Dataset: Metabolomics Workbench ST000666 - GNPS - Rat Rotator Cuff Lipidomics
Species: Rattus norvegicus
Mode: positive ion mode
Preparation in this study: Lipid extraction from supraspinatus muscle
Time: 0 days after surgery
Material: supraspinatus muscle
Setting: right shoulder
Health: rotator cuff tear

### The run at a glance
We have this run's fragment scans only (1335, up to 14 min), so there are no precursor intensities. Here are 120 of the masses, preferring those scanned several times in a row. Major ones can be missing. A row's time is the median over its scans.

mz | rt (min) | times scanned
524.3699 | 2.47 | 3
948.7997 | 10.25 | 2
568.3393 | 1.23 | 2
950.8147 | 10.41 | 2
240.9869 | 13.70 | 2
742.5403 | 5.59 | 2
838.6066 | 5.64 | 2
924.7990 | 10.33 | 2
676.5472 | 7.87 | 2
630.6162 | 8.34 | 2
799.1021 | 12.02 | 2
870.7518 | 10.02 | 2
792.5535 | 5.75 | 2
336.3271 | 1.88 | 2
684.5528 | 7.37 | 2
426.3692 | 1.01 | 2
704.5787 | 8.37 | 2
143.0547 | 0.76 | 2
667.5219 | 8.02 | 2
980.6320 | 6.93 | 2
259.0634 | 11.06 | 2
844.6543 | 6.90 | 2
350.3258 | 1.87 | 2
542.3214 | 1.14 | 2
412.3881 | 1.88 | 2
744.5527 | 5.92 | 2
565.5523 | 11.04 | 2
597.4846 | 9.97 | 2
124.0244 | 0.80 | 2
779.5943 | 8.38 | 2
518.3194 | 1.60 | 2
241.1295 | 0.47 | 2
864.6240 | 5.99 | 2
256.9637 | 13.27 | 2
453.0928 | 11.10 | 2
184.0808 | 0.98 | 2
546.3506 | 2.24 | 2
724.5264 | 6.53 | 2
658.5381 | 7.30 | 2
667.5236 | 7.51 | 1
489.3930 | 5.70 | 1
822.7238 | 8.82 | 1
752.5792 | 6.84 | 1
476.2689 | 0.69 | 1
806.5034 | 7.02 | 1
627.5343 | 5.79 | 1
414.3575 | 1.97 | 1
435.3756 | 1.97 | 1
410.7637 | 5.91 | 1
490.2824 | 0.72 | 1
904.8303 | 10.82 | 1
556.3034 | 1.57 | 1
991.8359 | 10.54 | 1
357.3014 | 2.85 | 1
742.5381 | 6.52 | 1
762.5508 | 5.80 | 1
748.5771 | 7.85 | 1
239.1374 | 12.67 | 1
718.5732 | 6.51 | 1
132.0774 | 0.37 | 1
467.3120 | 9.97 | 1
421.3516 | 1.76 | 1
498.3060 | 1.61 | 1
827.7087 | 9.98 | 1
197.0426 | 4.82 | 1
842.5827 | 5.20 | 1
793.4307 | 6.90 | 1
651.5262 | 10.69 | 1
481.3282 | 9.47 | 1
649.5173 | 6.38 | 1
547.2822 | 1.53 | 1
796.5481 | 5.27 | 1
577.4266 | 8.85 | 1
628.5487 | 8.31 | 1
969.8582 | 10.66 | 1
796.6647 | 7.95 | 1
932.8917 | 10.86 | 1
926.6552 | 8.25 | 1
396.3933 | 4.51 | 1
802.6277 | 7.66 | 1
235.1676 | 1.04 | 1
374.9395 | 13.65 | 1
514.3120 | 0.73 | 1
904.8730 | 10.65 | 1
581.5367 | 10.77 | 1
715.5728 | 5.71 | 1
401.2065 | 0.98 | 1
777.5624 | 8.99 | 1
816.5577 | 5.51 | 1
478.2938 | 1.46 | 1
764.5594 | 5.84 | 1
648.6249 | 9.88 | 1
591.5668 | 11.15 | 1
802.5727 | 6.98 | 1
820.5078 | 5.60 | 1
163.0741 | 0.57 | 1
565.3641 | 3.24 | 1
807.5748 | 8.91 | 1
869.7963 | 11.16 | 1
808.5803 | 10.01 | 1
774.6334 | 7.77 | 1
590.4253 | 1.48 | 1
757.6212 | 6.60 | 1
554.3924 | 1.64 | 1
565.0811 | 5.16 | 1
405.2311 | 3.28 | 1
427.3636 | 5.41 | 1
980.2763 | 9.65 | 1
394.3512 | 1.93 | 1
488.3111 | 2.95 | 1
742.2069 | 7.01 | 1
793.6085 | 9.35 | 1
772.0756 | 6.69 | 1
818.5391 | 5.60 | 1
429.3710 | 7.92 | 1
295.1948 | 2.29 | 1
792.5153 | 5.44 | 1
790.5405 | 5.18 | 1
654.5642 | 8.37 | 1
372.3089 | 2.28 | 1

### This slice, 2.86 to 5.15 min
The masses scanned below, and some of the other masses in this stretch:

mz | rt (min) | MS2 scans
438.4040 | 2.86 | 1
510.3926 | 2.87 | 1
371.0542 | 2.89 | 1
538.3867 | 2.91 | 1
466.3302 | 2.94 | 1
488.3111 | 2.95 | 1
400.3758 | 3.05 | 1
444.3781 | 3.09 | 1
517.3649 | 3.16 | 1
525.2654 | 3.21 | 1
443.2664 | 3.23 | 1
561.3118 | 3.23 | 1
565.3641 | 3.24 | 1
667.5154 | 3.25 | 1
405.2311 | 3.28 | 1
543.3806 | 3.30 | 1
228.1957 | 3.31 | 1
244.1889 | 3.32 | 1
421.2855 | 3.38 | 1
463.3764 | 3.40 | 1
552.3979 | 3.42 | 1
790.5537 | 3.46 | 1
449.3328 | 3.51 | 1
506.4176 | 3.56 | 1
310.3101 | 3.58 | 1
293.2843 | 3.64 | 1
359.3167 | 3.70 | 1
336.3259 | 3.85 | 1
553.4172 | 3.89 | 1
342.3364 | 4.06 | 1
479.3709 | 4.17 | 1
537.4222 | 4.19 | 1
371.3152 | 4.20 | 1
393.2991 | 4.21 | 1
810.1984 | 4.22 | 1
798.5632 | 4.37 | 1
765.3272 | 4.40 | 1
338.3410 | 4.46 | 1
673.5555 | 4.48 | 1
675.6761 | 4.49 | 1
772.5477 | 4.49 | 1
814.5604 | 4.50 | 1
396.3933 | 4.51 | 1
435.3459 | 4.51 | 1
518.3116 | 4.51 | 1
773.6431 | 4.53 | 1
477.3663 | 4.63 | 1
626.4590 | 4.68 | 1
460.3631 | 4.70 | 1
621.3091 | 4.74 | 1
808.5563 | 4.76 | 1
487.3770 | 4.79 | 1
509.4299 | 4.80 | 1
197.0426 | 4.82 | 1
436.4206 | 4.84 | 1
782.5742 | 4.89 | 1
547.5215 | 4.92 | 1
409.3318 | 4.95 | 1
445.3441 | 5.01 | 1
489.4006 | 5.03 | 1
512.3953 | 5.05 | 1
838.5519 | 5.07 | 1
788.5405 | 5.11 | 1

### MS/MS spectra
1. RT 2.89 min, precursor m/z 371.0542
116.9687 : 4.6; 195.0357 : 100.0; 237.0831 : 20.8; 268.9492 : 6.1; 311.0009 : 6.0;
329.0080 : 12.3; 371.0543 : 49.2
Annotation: Likely metal adduct ion. This scan alone may not settle the call. (p = 0.74)

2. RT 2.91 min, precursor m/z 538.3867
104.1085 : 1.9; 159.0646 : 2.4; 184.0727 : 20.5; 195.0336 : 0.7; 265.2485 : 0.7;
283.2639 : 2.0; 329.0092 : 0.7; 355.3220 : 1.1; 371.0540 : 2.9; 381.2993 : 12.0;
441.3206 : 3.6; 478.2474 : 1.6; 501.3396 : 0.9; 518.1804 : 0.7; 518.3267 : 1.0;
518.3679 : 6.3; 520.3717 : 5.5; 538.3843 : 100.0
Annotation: Level 3: LPC 19:0 | C27H56NO7P | [M+H]+. The spectrum gives chain length, not branching or attachment site.
Assigned peaks:
- 159.0646 C7H11O4+
- 184.0727 C5H15NO4P+
- 283.2639 C18H35O2+
- 355.3220 C22H43O3+ (loss of C5H14NO4P)
- 538.3843 C27H57NO7P+ precursor

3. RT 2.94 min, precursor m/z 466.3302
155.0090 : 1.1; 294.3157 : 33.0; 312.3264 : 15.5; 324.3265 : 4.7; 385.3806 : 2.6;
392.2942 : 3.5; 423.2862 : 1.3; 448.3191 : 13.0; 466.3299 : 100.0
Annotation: Ion C23H49NO6P+, likely [M+H]+ of C23H48NO6P; structure open. (p = 0.98). Class: Glycerophospholipids.
Assigned peaks:
- 294.3157 C20H40N+ (loss of C3H9O6P)
- 312.3264 C20H42NO+ (loss of C3H7O5P)
- 324.3265 C21H42NO+ (loss of C2H7O5P)
- 392.2942 C20H43NO4P+ (loss of C3H6O2)
- 448.3191 C23H47NO5P+ (loss of H2O)
- 466.3299 C23H49NO6P+ precursor

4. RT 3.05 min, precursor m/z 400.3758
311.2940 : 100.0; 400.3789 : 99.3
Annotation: Ion formula probably C24H50NO3+. This scan alone may not settle the call. (p = 0.82).
Assigned peaks:
- 311.2940 C20H39O2+ (loss of C4H11NO)
- 400.3789 C24H50NO3+ precursor

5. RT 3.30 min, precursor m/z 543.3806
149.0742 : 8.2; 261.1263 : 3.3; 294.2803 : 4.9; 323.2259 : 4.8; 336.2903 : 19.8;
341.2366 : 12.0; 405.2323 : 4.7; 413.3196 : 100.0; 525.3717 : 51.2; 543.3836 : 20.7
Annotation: Ion C29H55N2O5S+, likely [M+H]+ of C29H54N2O5S; structure open. (p = 0.94). Class: Fatty Acyls.
Assigned peaks:
- 149.0742 C5H13N2OS+
- 294.2803 C19H36NO+
- 323.2259 C16H35O4S+
- 336.2903 C21H38NO2+
- 413.3196 C23H45N2O2S+ (loss of C6H10O3)
- 525.3717 C29H53N2O4S+ (loss of H2O)
- 543.3836 C29H55N2O5S+ precursor
Structure candidates for C29H54N2O5S [M+H]+, most likely first:
- CCCCCCCCC=CCCCCCCCC(=O)SCCNC(=O)CCNC(=O)C(O)C(C)(C)CO (in silico) (0.17)
- something else (0.83)

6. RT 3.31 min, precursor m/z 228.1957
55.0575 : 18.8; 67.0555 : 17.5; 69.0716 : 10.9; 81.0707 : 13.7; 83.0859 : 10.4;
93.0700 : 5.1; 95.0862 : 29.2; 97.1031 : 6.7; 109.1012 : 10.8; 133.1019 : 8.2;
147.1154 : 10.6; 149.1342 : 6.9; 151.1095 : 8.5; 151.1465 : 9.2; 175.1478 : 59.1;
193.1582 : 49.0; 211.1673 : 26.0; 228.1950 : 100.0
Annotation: Composition C13H26NO2+; not identified further. (p = 1.00).
Assigned peaks:
- 81.0707 C6H9+ (loss of C7H17NO2)
- 83.0859 C6H11+ (loss of C7H15NO2)
- 93.0700 C7H9+
- 95.0862 C7H11+ (loss of C6H15NO2)
- 109.1012 C8H13+ (loss of C5H13NO2)
- 133.1019 C10H13+
- 175.1478 C13H19+ (loss of 2 H2O + NH3)
- 193.1582 C13H21O+ (loss of H2O + NH3)
- 228.1950 C13H26NO2+ precursor

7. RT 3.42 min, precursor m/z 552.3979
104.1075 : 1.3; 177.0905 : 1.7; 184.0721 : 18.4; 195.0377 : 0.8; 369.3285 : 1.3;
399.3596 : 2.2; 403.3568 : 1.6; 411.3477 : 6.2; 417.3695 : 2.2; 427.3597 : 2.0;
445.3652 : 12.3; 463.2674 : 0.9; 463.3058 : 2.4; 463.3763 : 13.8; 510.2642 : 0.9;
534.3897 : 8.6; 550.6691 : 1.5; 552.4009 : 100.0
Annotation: Lipid: LPC 20:0 (C28H58NO7P, [M+H]+).
Assigned peaks:
- 104.1075 C5H14NO+
- 177.0905 C11H13O2+
- 403.3568 C27H47O2+
- 411.3477 C25H47O4+
- 534.3897 C28H57NO6P+ (loss of H2O)
- 552.4009 C28H59NO7P+ precursor

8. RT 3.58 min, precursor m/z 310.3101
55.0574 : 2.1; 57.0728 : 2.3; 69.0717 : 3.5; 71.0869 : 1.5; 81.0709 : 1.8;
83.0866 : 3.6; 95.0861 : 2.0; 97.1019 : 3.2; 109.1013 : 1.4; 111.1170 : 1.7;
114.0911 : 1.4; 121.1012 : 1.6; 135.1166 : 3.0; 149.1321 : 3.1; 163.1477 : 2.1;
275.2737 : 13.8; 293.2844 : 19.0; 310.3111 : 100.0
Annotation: Composition C20H40NO+; not identified further. (p = 1.00).
Assigned peaks:
- 81.0709 C6H9+
- 95.0861 C7H11+
- 97.1019 C7H13+
- 109.1013 C8H13+
- 111.1170 C8H15+ (loss of C12H25NO)
- 114.0911 C6H12NO+ (loss of C14H28)
- 121.1012 C9H13+
- 135.1166 C10H15+
- 149.1321 C11H17+
- 163.1477 C12H19+
- 275.2737 C20H35+ (loss of H2O + NH3)
- 293.2844 C20H37O+ (loss of NH3)
- 310.3111 C20H40NO+ precursor

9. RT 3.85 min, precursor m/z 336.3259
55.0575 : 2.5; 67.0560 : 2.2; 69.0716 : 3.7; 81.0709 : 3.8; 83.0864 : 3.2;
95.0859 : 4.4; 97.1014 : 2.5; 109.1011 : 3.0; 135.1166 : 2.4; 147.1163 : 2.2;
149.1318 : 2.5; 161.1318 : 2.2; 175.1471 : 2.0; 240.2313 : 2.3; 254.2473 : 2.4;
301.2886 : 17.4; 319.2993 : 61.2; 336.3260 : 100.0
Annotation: Composition C22H42NO+; not identified further. (p = 0.99).
Assigned peaks:
- 81.0709 C6H9+
- 83.0864 C6H11+
- 95.0859 C7H11+
- 97.1014 C7H13+
- 109.1011 C8H13+
- 149.1318 C11H17+ (loss of C11H25NO)
- 301.2886 C22H37+ (loss of H2O + NH3)
- 319.2993 C22H39O+ (loss of NH3)
- 336.3260 C22H42NO+ precursor

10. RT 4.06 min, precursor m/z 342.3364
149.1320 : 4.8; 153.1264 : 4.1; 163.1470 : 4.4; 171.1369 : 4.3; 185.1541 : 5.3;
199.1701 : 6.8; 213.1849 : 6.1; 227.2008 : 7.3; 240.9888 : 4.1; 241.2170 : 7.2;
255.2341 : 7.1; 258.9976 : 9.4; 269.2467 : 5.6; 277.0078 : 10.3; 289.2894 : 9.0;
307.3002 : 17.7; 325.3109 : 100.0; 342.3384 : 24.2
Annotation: Composition C21H44NO2+; not identified further. (p = 0.99).
Assigned peaks:
- 149.1320 C11H17+
- 185.1541 C11H21O2+ (loss of C10H23N)
- 199.1701 C12H23O2+ (loss of C9H21N)
- 213.1849 C13H25O2+ (loss of C8H19N)
- 227.2008 C14H27O2+ (loss of C7H17N)
- 241.2170 C15H29O2+ (loss of C6H15N)
- 269.2467 C17H33O2+ (loss of C4H11N)
- 289.2894 C21H37+ (loss of 2 H2O + NH3)
- 307.3002 C21H39O+ (loss of H2O + NH3)
- 325.3109 C21H41O2+ (loss of NH3)
- 342.3384 C21H44NO2+ precursor
Structure candidates for C21H40O2 [M+NH4]+, most likely first:
- 10-[(1R,2S)-2-octylcyclopropyl]decanoic acid, CCCCCCCCC1CC1CCCCCCCCCC(=O)O (0.10)
- something else (0.90)

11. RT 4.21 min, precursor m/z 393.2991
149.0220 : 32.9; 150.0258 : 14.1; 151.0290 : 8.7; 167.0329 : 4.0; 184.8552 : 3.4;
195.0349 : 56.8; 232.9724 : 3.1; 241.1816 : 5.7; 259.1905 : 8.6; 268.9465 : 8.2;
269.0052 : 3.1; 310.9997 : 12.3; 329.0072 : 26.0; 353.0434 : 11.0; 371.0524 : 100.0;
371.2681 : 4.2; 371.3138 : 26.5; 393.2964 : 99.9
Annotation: Ion formula probably C22H42NaO4+. This ion alone may not settle the call. Some main peaks are unassigned, so the spectrum may be mixed.

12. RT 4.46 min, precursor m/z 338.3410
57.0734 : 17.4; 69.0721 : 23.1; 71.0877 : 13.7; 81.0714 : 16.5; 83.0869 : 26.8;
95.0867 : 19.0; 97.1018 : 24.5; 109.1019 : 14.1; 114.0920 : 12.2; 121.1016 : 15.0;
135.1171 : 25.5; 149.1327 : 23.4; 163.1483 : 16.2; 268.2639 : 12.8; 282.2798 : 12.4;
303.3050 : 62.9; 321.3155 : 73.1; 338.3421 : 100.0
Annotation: A weak lead: FA 22:1 amide, C22H43NO, [M+H]+. (p = 0.51).
Assigned peaks:
- 97.1018 C7H13+
- 109.1019 C8H13+
- 114.0920 C6H12NO+
- 121.1016 C9H13+
- 135.1171 C10H15+
- 149.1327 C11H17+
- 163.1483 C12H19+
- 268.2639 C17H34NO+ (loss of C5H10)
- 282.2798 C18H36NO+ (loss of C4H8)
- 303.3050 C22H39+ (loss of H2O + NH3)
- 321.3155 C22H41O+ (loss of NH3)
- 338.3421 C22H44NO+ precursor

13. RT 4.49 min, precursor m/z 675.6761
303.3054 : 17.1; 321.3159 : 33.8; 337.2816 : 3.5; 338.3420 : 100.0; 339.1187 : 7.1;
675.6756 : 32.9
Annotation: Comes out with scan 12, and the two masses fit one molecule, C22H43NO, as [M+H]+ there and [2M+H]+ here. That would make the ion C44H87N2O2+.
Assigned peaks:
- 303.3054 C22H39+
- 321.3159 C22H41O+
- 338.3420 C22H44NO+
- 675.6756 C44H87N2O2+ precursor

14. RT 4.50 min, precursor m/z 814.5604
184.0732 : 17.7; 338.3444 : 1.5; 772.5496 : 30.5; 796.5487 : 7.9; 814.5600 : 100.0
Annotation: Ion C44H81NO10P+, likely [M+H]+ of C44H80NO10P; structure open. (p = 0.85). Class: Glycerophospholipids.
Assigned peaks:
- 184.0732 C5H15NO4P+
- 772.5496 C42H79NO9P+ (loss of C2H2O)
- 796.5487 C44H79NO9P+ (loss of H2O)
- 814.5600 C44H81NO10P+ precursor

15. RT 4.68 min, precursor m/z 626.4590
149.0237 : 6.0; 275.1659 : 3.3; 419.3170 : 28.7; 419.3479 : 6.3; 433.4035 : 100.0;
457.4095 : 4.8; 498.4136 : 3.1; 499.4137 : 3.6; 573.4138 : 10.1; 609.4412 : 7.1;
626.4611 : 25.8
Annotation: Ion C35H64NO8+, likely [M+NH4]+ of C35H60O8; structure open. (p = 0.78).
Assigned peaks:
- 149.0237 C8H5O3+
- 419.3170 C26H43O4+
- 433.4035 C29H53O2+ (loss of C6H11NO6)
- 573.4138 C35H57O6+ (loss of 2 H2O + NH3)
- 626.4611 C35H64NO8+ precursor
Structure candidates for C35H60O8 [M+NH4]+, most likely first:
- CCCCCCCCCCCCCCCCCCCCCCCc1cc(O)cc(OC2OC(C(=O)O)C(O)C(O)C2O)c1 (in silico) (0.14)
- CCCCCCCCCCCCCCCCCCCCCc1cc(OC)c(C)c(OC2OC(C(=O)O)C(O)C(O)C2O)c1 (in silico) (0.03)
- something else (0.83)

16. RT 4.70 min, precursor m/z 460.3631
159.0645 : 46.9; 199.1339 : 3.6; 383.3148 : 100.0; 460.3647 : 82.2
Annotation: Ion formula probably C25H50NO6+.
Assigned peaks:
- 159.0645 C7H11O4+
- 383.3148 C23H43O4+ (loss of C2H7NO2)
- 460.3647 C25H50NO6+ precursor

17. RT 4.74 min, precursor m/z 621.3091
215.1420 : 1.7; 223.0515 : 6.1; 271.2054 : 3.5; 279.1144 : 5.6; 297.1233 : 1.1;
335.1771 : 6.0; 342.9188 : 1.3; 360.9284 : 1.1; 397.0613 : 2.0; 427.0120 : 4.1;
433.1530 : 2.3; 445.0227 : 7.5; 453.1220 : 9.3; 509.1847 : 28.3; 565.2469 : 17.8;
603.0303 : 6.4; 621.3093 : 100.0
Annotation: Ion C33H51O7P2+, likely [M+H]+ of C33H50O7P2; structure open. This scan alone may not settle the call. (p = 0.89).
Assigned peaks:
- 215.1420 C15H19O+
- 223.0515 C11H12O3P+
- 271.2054 C19H27O+
- 279.1144 C15H20O3P+
- 335.1771 C19H28O3P+
- 397.0613 C17H19O7P2+
- 433.1530 C19H31O7P2+ (loss of C14H20)
- 453.1220 C21H27O7P2+ (loss of C12H24)
- 509.1847 C25H35O7P2+ (loss of C8H16)
- 565.2469 C29H43O7P2+ (loss of C4H8)
- 621.3093 C33H51O7P2+ precursor
Structure candidates for C33H50O7P2 [M+H]+, most likely first:
- CC(C)(C)c1ccc(OP2OCC3(CO2)COP(=O)(Oc2ccc(C(C)(C)C)cc2C(C)(C)C)OC3)c(C(C)(C)C)c1 (0.29)
- CC(C)(C)c1ccc(OP2(=O)OCC3(CO2)COP(=O)(c2ccc(C(C)(C)C)cc2C(C)(C)C)OC3)c(C(C)(C)C)c1 (in silico) (0.03)
- something else (0.68)

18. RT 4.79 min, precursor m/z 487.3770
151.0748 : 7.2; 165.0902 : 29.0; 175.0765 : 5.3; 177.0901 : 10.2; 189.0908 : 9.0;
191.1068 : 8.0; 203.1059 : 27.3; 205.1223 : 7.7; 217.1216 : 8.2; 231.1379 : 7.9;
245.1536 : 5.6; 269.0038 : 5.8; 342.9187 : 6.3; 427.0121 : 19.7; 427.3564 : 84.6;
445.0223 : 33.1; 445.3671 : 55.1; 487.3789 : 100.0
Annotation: Composition C31H51O4+; not identified further. (p = 1.00).
Assigned peaks:
- 151.0748 C9H11O2+
- 165.0902 C10H13O2+
- 175.0765 C11H11O2+
- 177.0901 C11H13O2+
- 189.0908 C12H13O2+
- 191.1068 C12H15O2+
- 203.1059 C13H15O2+
- 205.1223 C13H17O2+
- 217.1216 C14H17O2+
- 231.1379 C15H19O2+
- 245.1536 C16H21O2+
- 427.3564 C29H47O2+ (loss of C2H4O2)
- 445.3671 C29H49O3+ (loss of C2H2O)
- 487.3789 C31H51O4+ precursor

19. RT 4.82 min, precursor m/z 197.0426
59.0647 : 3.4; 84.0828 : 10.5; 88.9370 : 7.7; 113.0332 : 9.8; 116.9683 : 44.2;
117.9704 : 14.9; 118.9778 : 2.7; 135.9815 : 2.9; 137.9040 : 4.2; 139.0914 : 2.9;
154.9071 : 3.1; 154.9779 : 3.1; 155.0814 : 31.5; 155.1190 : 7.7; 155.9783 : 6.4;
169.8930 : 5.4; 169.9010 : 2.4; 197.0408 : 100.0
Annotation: Likely inorganic or metal-containing ion. (p = 0.80)

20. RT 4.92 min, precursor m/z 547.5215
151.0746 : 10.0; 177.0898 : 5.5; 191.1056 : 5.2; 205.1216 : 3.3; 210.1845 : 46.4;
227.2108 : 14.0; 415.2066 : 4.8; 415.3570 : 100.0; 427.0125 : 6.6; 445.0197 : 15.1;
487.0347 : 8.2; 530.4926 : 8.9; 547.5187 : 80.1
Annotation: Tentative formulas, best first: C35H67N2O2+ 0.24.

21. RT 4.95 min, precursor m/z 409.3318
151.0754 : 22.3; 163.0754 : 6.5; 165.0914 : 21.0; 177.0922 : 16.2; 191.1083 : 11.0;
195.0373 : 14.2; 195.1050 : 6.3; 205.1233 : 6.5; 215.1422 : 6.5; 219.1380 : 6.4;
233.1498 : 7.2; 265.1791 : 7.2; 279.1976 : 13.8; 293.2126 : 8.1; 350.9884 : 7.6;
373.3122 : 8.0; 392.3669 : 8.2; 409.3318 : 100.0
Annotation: Tentative formulas, best first: C25H45O4+ 0.50. Neutral losses: 2 H2O to 373.3122.

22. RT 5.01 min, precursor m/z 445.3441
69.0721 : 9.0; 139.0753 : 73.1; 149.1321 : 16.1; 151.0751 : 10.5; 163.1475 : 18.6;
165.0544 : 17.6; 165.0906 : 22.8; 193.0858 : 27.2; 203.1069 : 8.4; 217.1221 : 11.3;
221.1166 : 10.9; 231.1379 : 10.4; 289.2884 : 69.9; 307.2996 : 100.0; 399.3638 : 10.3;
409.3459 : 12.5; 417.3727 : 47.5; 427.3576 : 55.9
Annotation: Tentative formulas, best first: C25H50O4P+ 0.73. The first would be C25H49O4P as [M+H]+. If C25H50O4P+: fragment formulas: 307.2996 C21H39O+, 289.2884 C21H37+, 163.1475 C12H19+, 149.1321 C11H17+.

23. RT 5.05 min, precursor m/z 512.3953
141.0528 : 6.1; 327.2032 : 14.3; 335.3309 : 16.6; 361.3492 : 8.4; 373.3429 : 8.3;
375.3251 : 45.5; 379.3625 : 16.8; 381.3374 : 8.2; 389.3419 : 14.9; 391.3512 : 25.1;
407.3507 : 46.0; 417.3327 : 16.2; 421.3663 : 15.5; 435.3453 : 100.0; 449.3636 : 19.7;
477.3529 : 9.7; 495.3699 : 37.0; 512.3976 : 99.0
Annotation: Ion C29H54NO6+, likely [M+NH4]+ of C29H50O6; structure open. (p = 0.93).
Assigned peaks:
- 327.2032 C17H29NO5+•
- 335.3309 C23H43O+ (loss of C6H11NO5)
- 375.3251 C25H43O2+ (loss of C4H11NO4)
- 381.3374 C24H45O3+ (loss of C5H9NO3)
- 389.3419 C26H45O2+ (loss of C3H9NO4)
- 407.3507 C26H47O3+ (loss of C3H7NO3)
- 421.3663 C27H49O3+ (loss of C2H5NO3)
- 435.3453 C27H47O4+ (loss of C2H7NO2)
- 449.3636 C28H49O4+ (loss of CH5NO2)
- 495.3699 C29H51O6+ (loss of NH3)
- 512.3976 C29H54NO6+ precursor

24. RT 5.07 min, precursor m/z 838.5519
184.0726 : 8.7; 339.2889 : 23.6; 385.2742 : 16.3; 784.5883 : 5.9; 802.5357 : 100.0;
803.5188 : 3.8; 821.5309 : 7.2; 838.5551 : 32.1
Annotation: [M+H]+ of PS 40:5, C46H80NO10P. (p = 0.92).
Assigned peaks:
- 184.0726 C5H15NO4P+
- 339.2889 C21H39O3+
- 385.2742 C25H37O3+
- 802.5357 C46H77NO8P+ (loss of 2 H2O)
- 821.5309 C46H78O10P+ (loss of NH3)
- 838.5551 C46H81NO10P+ precursor

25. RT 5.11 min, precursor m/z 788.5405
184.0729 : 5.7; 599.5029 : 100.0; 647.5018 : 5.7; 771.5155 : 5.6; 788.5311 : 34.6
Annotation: [M+NH4]+ of PG 36:4, C42H75O10P (rule-based lipid annotation).
Assigned peaks:
- 599.5029 C39H67O4+
- 647.5018 C36H72O7P+ (loss of C6H7NO3)
- 771.5155 C42H76O10P+ (loss of NH3)

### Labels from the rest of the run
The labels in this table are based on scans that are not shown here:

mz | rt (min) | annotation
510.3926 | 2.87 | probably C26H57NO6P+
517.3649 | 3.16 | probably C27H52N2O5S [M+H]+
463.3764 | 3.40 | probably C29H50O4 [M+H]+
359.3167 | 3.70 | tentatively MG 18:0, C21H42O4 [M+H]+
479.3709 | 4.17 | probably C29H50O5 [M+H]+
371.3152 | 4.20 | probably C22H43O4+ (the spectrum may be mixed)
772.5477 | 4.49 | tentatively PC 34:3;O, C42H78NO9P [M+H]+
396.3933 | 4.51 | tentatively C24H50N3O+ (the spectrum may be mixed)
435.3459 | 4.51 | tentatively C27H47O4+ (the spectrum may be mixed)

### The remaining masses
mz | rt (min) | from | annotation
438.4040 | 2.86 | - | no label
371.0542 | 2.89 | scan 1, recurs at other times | probably a metal adduct ion (perhaps background, or a peak's tail)
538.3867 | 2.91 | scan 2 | LPC 19:0, C27H56NO7P [M+H]+
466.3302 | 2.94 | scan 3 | probably C23H48NO6P [M+H]+
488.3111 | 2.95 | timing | probably [M+Na]+ of the molecule that gives 466.3302 (C23H48NO6P)
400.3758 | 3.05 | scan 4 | tentatively C24H50NO3+
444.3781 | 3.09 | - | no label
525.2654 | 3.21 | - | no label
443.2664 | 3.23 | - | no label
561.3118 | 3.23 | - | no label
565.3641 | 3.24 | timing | probably [M+Na]+ of the molecule that gives 543.3806 (C29H54N2O5S)
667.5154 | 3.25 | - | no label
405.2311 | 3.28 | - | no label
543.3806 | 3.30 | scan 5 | probably C29H54N2O5S [M+H]+
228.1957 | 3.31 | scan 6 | C13H26NO2+
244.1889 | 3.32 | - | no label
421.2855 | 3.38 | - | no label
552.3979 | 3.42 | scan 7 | LPC 20:0, C28H58NO7P [M+H]+
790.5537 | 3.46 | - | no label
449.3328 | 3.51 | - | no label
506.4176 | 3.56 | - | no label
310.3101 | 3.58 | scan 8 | C20H40NO+
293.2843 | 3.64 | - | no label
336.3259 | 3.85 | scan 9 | C22H42NO+
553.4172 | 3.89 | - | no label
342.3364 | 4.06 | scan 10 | C21H44NO2+
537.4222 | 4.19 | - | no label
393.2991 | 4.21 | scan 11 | tentatively C22H42NaO4+ (the spectrum may be mixed)
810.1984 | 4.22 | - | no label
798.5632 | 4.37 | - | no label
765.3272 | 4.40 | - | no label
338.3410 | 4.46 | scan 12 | tentatively FA 22:1 amide, C22H43NO [M+H]+, usually a lab contaminant
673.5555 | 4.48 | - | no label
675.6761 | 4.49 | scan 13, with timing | probably [2M+H]+ of the molecule that gives 338.3410 (tentatively FA 22:1 amide), usually a lab contaminant
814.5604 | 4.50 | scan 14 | probably C44H80NO10P [M+H]+
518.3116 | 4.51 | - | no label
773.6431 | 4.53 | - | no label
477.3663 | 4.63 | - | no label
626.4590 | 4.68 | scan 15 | probably C35H60O8 [M+NH4]+
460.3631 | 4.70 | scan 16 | tentatively C25H50NO6+
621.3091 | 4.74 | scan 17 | probably C33H50O7P2 [M+H]+
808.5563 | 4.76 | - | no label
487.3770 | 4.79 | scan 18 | C31H51O4+
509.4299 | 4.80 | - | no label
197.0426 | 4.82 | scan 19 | probably an inorganic or metal-containing ion
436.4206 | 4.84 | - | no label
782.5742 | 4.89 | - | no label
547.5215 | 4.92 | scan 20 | no label
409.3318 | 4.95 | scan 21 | no label
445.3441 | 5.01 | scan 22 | no label
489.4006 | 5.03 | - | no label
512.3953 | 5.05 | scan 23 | probably C29H50O6 [M+NH4]+
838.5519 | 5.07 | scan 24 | PS 40:5, C46H80NO10P [M+H]+
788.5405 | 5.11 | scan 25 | PG 36:4 or its isomer BMP, C42H75O10P [M+NH4]+

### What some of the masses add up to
- At 2.94 min, 2 masses probably come from one molecule, C23H48NO6P: 466.3302 [M+H]+ and 488.3111 [M+Na]+.
- At 3.30 min, 2 masses probably come from one molecule, C29H54N2O5S: 543.3806 [M+H]+ and 565.3641 [M+Na]+.
- At 4.46 min, 2 masses probably come from one molecule, tentatively FA 22:1 amide (C22H43NO), usually a lab contaminant: 338.3410 [M+H]+ and 675.6761 [2M+H]+.